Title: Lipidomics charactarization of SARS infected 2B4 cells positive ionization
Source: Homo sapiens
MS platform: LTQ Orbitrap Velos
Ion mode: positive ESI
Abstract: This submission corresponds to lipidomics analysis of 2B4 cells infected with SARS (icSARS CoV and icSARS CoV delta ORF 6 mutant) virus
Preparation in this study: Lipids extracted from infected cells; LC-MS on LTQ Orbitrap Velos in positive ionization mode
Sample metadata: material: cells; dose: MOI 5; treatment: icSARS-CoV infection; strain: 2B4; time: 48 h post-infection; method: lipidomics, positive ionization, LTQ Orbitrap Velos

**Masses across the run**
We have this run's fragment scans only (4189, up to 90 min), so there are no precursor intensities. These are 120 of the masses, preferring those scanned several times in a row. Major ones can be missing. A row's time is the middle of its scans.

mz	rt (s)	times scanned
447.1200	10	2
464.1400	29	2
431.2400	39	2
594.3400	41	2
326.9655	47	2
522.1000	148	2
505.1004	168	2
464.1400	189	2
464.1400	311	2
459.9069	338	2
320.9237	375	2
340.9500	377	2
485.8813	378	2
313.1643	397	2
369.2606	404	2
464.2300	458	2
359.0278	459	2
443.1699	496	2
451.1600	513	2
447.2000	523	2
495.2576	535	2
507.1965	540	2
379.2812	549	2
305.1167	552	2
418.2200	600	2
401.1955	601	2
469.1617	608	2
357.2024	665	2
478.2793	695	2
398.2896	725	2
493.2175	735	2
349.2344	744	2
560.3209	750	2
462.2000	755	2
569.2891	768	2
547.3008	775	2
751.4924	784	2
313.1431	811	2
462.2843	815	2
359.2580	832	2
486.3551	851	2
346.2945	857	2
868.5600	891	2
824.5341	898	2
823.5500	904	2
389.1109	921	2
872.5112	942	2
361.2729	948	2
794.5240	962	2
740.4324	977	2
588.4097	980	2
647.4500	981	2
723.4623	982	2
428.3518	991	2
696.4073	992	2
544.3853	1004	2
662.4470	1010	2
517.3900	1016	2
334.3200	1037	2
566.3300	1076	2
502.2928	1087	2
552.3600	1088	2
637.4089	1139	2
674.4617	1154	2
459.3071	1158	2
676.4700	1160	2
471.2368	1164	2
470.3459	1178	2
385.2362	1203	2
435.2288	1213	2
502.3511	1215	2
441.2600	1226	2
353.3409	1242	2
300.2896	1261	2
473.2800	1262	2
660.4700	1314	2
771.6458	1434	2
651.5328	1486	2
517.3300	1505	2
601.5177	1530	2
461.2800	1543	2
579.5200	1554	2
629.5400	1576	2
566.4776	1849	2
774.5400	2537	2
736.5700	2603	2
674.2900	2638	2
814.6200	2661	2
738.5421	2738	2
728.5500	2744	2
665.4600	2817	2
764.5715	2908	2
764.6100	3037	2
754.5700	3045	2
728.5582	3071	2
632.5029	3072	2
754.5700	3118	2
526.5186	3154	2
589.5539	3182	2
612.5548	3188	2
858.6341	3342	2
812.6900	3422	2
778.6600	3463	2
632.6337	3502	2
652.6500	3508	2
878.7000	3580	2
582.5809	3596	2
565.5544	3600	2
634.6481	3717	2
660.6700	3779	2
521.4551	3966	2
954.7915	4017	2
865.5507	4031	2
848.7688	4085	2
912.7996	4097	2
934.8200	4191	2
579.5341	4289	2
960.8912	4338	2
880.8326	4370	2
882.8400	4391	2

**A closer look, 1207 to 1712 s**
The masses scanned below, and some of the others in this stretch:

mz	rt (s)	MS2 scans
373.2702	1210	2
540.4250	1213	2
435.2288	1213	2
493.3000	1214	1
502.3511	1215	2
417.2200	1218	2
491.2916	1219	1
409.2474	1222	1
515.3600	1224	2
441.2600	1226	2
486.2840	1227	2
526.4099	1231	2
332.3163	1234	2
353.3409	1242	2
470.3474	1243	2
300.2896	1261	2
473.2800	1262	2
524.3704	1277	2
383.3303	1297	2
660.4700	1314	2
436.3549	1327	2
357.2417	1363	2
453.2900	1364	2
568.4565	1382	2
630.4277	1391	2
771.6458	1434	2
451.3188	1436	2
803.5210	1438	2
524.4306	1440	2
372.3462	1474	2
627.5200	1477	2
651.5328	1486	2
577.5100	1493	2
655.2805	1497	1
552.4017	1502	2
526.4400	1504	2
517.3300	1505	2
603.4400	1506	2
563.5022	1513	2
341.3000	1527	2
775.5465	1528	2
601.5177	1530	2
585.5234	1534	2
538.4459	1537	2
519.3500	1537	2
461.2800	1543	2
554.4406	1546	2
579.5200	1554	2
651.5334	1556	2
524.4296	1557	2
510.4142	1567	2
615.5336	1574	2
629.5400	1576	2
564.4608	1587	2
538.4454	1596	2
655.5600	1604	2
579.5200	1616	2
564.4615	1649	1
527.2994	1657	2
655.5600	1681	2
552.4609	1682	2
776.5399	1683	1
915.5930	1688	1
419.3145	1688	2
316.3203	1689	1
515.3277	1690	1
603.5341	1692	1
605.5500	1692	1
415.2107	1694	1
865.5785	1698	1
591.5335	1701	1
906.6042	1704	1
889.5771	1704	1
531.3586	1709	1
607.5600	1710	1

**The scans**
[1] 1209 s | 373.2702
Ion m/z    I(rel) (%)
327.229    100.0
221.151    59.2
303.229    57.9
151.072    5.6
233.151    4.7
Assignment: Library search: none. Candidate ion formulas, none certain: C19H37N2O5+, score 0.40. Precursor loses C2H6O to 327.229.

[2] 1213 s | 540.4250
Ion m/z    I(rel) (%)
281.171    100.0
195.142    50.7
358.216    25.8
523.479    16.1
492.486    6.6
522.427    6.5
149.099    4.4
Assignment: Best ion formula, uncertain: C31H58NO6+. A better scan would help confirm this. Much of the strong signal is not assigned to this ion.

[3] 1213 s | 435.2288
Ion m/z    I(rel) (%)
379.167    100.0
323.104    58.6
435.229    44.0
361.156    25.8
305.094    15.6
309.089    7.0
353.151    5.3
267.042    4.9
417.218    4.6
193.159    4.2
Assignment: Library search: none. Candidate ion formulas, none certain: C24H36O5P+, score 0.46. Precursor loses C4H8 to 379.167.

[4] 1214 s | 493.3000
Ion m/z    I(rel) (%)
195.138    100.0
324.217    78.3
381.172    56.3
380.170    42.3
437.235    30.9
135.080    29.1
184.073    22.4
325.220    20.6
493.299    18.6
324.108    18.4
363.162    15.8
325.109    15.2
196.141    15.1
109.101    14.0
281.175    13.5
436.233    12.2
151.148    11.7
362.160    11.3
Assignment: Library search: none. Formula: undetermined. By mass alone: 151.148 C11H19+, 135.080 C9H11O+, 109.101 C8H13+.

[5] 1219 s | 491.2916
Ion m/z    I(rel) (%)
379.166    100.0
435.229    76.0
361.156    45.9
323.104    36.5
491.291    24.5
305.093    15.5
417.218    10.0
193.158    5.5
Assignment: Ion C28H44O5P+, likely [M+H]+ of C28H43O5P; structure open.
Annotated peaks:
- 491.291 = precursor
- 435.229 = C24H36O5P+
- 417.218 = C24H34O4P+
- 379.166 = C20H28O5P+
- 361.156 = C20H26O4P+
- 323.104 = C16H20O5P+
- 305.093 = C16H18O4P+
- 193.158 = C13H21O+

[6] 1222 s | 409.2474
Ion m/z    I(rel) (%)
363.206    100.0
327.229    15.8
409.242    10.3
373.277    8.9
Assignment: Best ion formula, uncertain: C25H33N2O3+. A better scan would help confirm this.
Annotated peaks:
- 363.206 = C23H27N2O2+

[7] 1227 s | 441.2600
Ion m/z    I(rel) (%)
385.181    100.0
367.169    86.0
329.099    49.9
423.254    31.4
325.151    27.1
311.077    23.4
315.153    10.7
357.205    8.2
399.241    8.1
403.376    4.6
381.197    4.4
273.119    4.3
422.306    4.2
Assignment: Ion formula C27H37O5+; adduct and structure open. A better scan would help confirm this. Much of the strong signal is not assigned to this ion.

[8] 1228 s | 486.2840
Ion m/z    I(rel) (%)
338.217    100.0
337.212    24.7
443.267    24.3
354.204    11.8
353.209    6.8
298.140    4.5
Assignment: Best ion formula, uncertain: C28H40NO6+. A better scan would help confirm this. Much of the strong signal is not assigned to this ion.

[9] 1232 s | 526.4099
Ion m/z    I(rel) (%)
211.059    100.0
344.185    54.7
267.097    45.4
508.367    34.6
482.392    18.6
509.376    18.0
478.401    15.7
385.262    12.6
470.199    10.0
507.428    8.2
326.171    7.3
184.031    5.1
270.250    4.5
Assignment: Best ion formula, uncertain: C30H56NO6+. A better scan would help confirm this.

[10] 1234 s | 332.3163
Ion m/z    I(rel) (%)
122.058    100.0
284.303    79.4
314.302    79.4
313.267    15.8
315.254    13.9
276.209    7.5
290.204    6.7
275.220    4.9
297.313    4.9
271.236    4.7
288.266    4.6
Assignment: Best ion formula, uncertain: C19H42NO3+. A better scan would help confirm this. Much of the strong signal is not assigned to this ion.

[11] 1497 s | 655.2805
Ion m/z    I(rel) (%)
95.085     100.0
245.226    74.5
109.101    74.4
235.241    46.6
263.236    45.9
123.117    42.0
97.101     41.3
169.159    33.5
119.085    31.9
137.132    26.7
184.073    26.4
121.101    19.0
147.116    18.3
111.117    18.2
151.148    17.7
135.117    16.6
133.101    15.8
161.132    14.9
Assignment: Ion C28H47O17+; neutral C28H46O17, RDBE 6; structure open.
Annotated peaks:
- 263.236 = C18H31O+
- 245.226 = C18H29+
- 235.241 = C17H31+
- 169.159 = C11H21O+
- 161.132 = C12H17+
- 151.148 = C11H19+
- 147.116 = C11H15+
- 137.132 = C10H17+
- 135.117 = C10H15+
- 133.101 = C10H13+
- 123.117 = C9H15+
- 121.101 = C9H13+
- 119.085 = C9H11+
- 111.117 = C8H15+
- 109.101 = C8H13+
- 97.101 = C7H13+
- 95.085 = C7H11+

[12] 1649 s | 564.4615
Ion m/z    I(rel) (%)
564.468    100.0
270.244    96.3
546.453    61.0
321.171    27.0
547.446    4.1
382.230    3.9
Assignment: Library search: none. Candidate ion formulas, none certain: C34H62NO5+, score 0.94. Top candidate: [M+H]+ of C34H61NO5. Assuming C34H62NO5+: fragment formulas: 546.453 C34H60NO4+, 270.244 C16H32NO2+. Precursor loses H2O to 546.453.

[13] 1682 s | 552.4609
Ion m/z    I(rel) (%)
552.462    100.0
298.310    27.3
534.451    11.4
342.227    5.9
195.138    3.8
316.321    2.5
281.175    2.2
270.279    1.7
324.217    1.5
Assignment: Best ion formula, uncertain: C33H62NO5+. A better scan would help confirm this.
Annotated peaks:
- 552.462 = precursor
- 534.451 = C33H60NO4+
- 342.227 = C18H32NO5+
- 324.217 = C18H30NO4+
- 316.321 = C19H42NO2+
- 298.310 = C19H40NO+
- 281.175 = C16H25O4+
- 270.279 = C17H36NO+
- 195.138 = C12H19O2+

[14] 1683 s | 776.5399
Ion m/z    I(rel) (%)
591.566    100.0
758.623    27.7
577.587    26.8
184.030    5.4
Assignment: Best ion formula, uncertain: C41H79NO10P+. A better scan would help confirm this.

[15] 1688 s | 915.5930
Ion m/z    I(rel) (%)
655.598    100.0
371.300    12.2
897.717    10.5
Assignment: Best ion formula, uncertain: C49H88O13P+. A better scan would help confirm this.

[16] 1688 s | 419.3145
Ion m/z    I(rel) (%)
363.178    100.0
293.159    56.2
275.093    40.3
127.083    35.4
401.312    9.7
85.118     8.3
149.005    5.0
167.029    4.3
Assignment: Ion formula C26H43O4+; adduct and structure open. A better scan would help confirm this. Much of the strong signal is not assigned to this ion.

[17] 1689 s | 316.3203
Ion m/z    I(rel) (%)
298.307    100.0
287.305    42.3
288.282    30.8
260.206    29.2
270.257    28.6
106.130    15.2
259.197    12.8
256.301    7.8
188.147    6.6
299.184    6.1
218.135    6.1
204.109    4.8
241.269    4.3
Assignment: Best ion formula, uncertain: C19H42NO2+.

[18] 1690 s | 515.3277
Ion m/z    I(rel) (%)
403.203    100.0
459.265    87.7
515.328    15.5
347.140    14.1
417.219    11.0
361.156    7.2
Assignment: Ion C31H48O4P+, likely [M+H]+ of C31H47O4P; structure open.
Annotated peaks:
- 515.328 = precursor
- 459.265 = C27H40O4P+
- 417.219 = C24H34O4P+
- 403.203 = C23H32O4P+
- 361.156 = C20H26O4P+
- 347.140 = C19H24O4P+

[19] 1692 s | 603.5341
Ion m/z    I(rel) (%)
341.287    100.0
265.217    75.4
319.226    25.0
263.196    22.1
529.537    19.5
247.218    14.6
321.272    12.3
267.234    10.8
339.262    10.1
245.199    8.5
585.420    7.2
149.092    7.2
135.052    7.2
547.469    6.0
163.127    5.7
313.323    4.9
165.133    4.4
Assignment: Best ion formula, uncertain: C39H71O4+.

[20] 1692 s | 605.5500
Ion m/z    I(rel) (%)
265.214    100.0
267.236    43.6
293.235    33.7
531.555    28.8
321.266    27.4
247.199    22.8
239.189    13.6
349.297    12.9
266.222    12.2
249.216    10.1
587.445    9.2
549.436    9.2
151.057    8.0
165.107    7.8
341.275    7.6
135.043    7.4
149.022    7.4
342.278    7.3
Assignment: Ion formula C39H73O4+; adduct and structure open. A better scan would help confirm this.

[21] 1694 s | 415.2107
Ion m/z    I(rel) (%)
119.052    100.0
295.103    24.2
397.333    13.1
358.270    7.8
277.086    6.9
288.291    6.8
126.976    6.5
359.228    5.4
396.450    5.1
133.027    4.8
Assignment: Best ion formula, uncertain: C24H31O6+. This ion alone may not settle the call. Much of the strong signal is not assigned to this ion.

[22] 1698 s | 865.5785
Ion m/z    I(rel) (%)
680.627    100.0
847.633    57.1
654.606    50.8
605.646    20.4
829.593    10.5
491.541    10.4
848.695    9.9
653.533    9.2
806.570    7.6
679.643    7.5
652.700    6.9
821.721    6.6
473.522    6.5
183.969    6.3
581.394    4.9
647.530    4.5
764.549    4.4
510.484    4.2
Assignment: Ion formula C45H86O13P+; adduct and structure open. This ion alone may not settle the call.

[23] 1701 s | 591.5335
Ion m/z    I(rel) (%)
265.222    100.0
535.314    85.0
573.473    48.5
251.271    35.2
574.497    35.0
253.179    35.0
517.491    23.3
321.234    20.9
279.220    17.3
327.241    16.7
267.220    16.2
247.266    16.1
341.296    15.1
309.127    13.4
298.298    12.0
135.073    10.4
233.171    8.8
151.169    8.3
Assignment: Best ion formula, uncertain: C38H71O4+.

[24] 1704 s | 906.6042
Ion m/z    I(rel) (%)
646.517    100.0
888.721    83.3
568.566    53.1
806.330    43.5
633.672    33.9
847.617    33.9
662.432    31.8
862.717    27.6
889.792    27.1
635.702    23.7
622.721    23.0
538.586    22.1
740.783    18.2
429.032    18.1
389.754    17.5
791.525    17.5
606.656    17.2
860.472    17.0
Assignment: Best ion formula, uncertain: C47H89NO13P+. This ion alone may not settle the call.

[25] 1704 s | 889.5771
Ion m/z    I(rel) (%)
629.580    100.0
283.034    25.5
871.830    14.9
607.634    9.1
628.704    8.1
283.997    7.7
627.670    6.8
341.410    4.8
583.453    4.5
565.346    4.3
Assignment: A weak lead: PI 38:3, C47H85O13P, [M+H]+. A better scan would help confirm this.

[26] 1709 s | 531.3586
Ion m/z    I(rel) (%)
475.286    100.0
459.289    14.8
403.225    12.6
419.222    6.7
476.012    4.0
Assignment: Best ion formula, uncertain: C32H52O4P+. A better scan would help confirm this. Much of the strong signal is not assigned to this ion.

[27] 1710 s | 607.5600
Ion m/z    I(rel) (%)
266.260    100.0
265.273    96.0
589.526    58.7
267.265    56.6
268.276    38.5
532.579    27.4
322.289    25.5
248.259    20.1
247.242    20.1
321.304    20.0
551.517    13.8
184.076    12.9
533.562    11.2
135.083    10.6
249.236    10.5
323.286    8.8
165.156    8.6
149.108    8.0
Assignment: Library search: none. Formula: undetermined. Precursor loses C2H2O3 to 533.562. By mass alone: 149.108 C9H13N2+.

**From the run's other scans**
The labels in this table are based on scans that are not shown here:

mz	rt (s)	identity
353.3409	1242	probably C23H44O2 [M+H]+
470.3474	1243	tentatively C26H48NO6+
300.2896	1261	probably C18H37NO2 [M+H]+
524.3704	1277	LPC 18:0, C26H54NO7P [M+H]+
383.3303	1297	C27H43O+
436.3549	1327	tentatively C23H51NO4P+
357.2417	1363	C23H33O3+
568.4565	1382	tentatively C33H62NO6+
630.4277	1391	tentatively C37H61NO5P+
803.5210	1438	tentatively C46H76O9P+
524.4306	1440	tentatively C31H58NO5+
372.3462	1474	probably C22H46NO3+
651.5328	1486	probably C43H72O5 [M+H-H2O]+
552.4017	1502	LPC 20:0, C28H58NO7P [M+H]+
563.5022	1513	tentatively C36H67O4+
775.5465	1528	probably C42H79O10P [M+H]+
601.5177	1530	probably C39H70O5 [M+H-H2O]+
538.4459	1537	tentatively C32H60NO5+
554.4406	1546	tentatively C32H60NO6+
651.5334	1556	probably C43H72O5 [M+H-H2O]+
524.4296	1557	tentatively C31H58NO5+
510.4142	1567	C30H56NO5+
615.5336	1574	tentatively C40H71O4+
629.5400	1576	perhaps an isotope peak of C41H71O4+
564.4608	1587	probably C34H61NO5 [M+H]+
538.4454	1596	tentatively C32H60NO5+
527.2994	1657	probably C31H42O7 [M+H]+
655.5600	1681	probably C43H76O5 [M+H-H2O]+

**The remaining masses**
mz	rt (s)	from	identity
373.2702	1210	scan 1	no label
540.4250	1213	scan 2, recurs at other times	tentatively C31H58NO6+ (the spectrum may be mixed) (perhaps background, or a peak's tail)
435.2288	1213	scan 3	no label
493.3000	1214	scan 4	no label
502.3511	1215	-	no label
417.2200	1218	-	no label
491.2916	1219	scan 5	probably C28H43O5P [M+H]+
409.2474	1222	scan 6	tentatively C25H33N2O3+
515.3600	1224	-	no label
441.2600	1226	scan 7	probably C27H37O5+ (the spectrum may be mixed)
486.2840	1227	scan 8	tentatively C28H40NO6+ (the spectrum may be mixed)
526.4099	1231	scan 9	tentatively C30H56NO6+
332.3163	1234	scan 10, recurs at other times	tentatively C19H42NO3+ (the spectrum may be mixed) (perhaps background, or a peak's tail)
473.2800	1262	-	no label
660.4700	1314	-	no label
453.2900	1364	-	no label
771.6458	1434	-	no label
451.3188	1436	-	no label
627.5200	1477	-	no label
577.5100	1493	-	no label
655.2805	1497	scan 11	C28H47O17+
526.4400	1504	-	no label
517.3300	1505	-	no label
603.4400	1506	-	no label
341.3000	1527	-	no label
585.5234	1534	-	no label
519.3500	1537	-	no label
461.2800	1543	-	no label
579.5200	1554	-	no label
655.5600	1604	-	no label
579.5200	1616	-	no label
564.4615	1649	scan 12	no label
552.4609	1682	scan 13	tentatively C33H62NO5+
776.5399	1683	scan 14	tentatively C41H79NO10P+
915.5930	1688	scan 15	tentatively C49H88O13P+
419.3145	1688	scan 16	probably C26H43O4+ (the spectrum may be mixed)
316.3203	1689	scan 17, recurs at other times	tentatively C19H42NO2+ (perhaps background, or a peak's tail)
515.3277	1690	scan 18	probably C31H47O4P [M+H]+
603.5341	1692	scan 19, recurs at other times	tentatively C39H71O4+ (perhaps background, or a peak's tail)
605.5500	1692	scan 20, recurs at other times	probably C39H73O4+ (perhaps background, or a peak's tail)
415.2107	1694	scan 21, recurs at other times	tentatively C24H31O6+ (the spectrum may be mixed) (perhaps background, or a peak's tail)
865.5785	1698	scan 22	probably C45H86O13P+
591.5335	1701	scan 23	tentatively C38H71O4+
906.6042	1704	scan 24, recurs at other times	tentatively C47H89NO13P+ (perhaps background, or a peak's tail)
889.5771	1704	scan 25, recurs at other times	tentatively PI 38:3, C47H85O13P [M+H]+ (perhaps background, or a peak's tail)
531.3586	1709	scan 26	tentatively C32H52O4P+ (the spectrum may be mixed)
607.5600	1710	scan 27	no label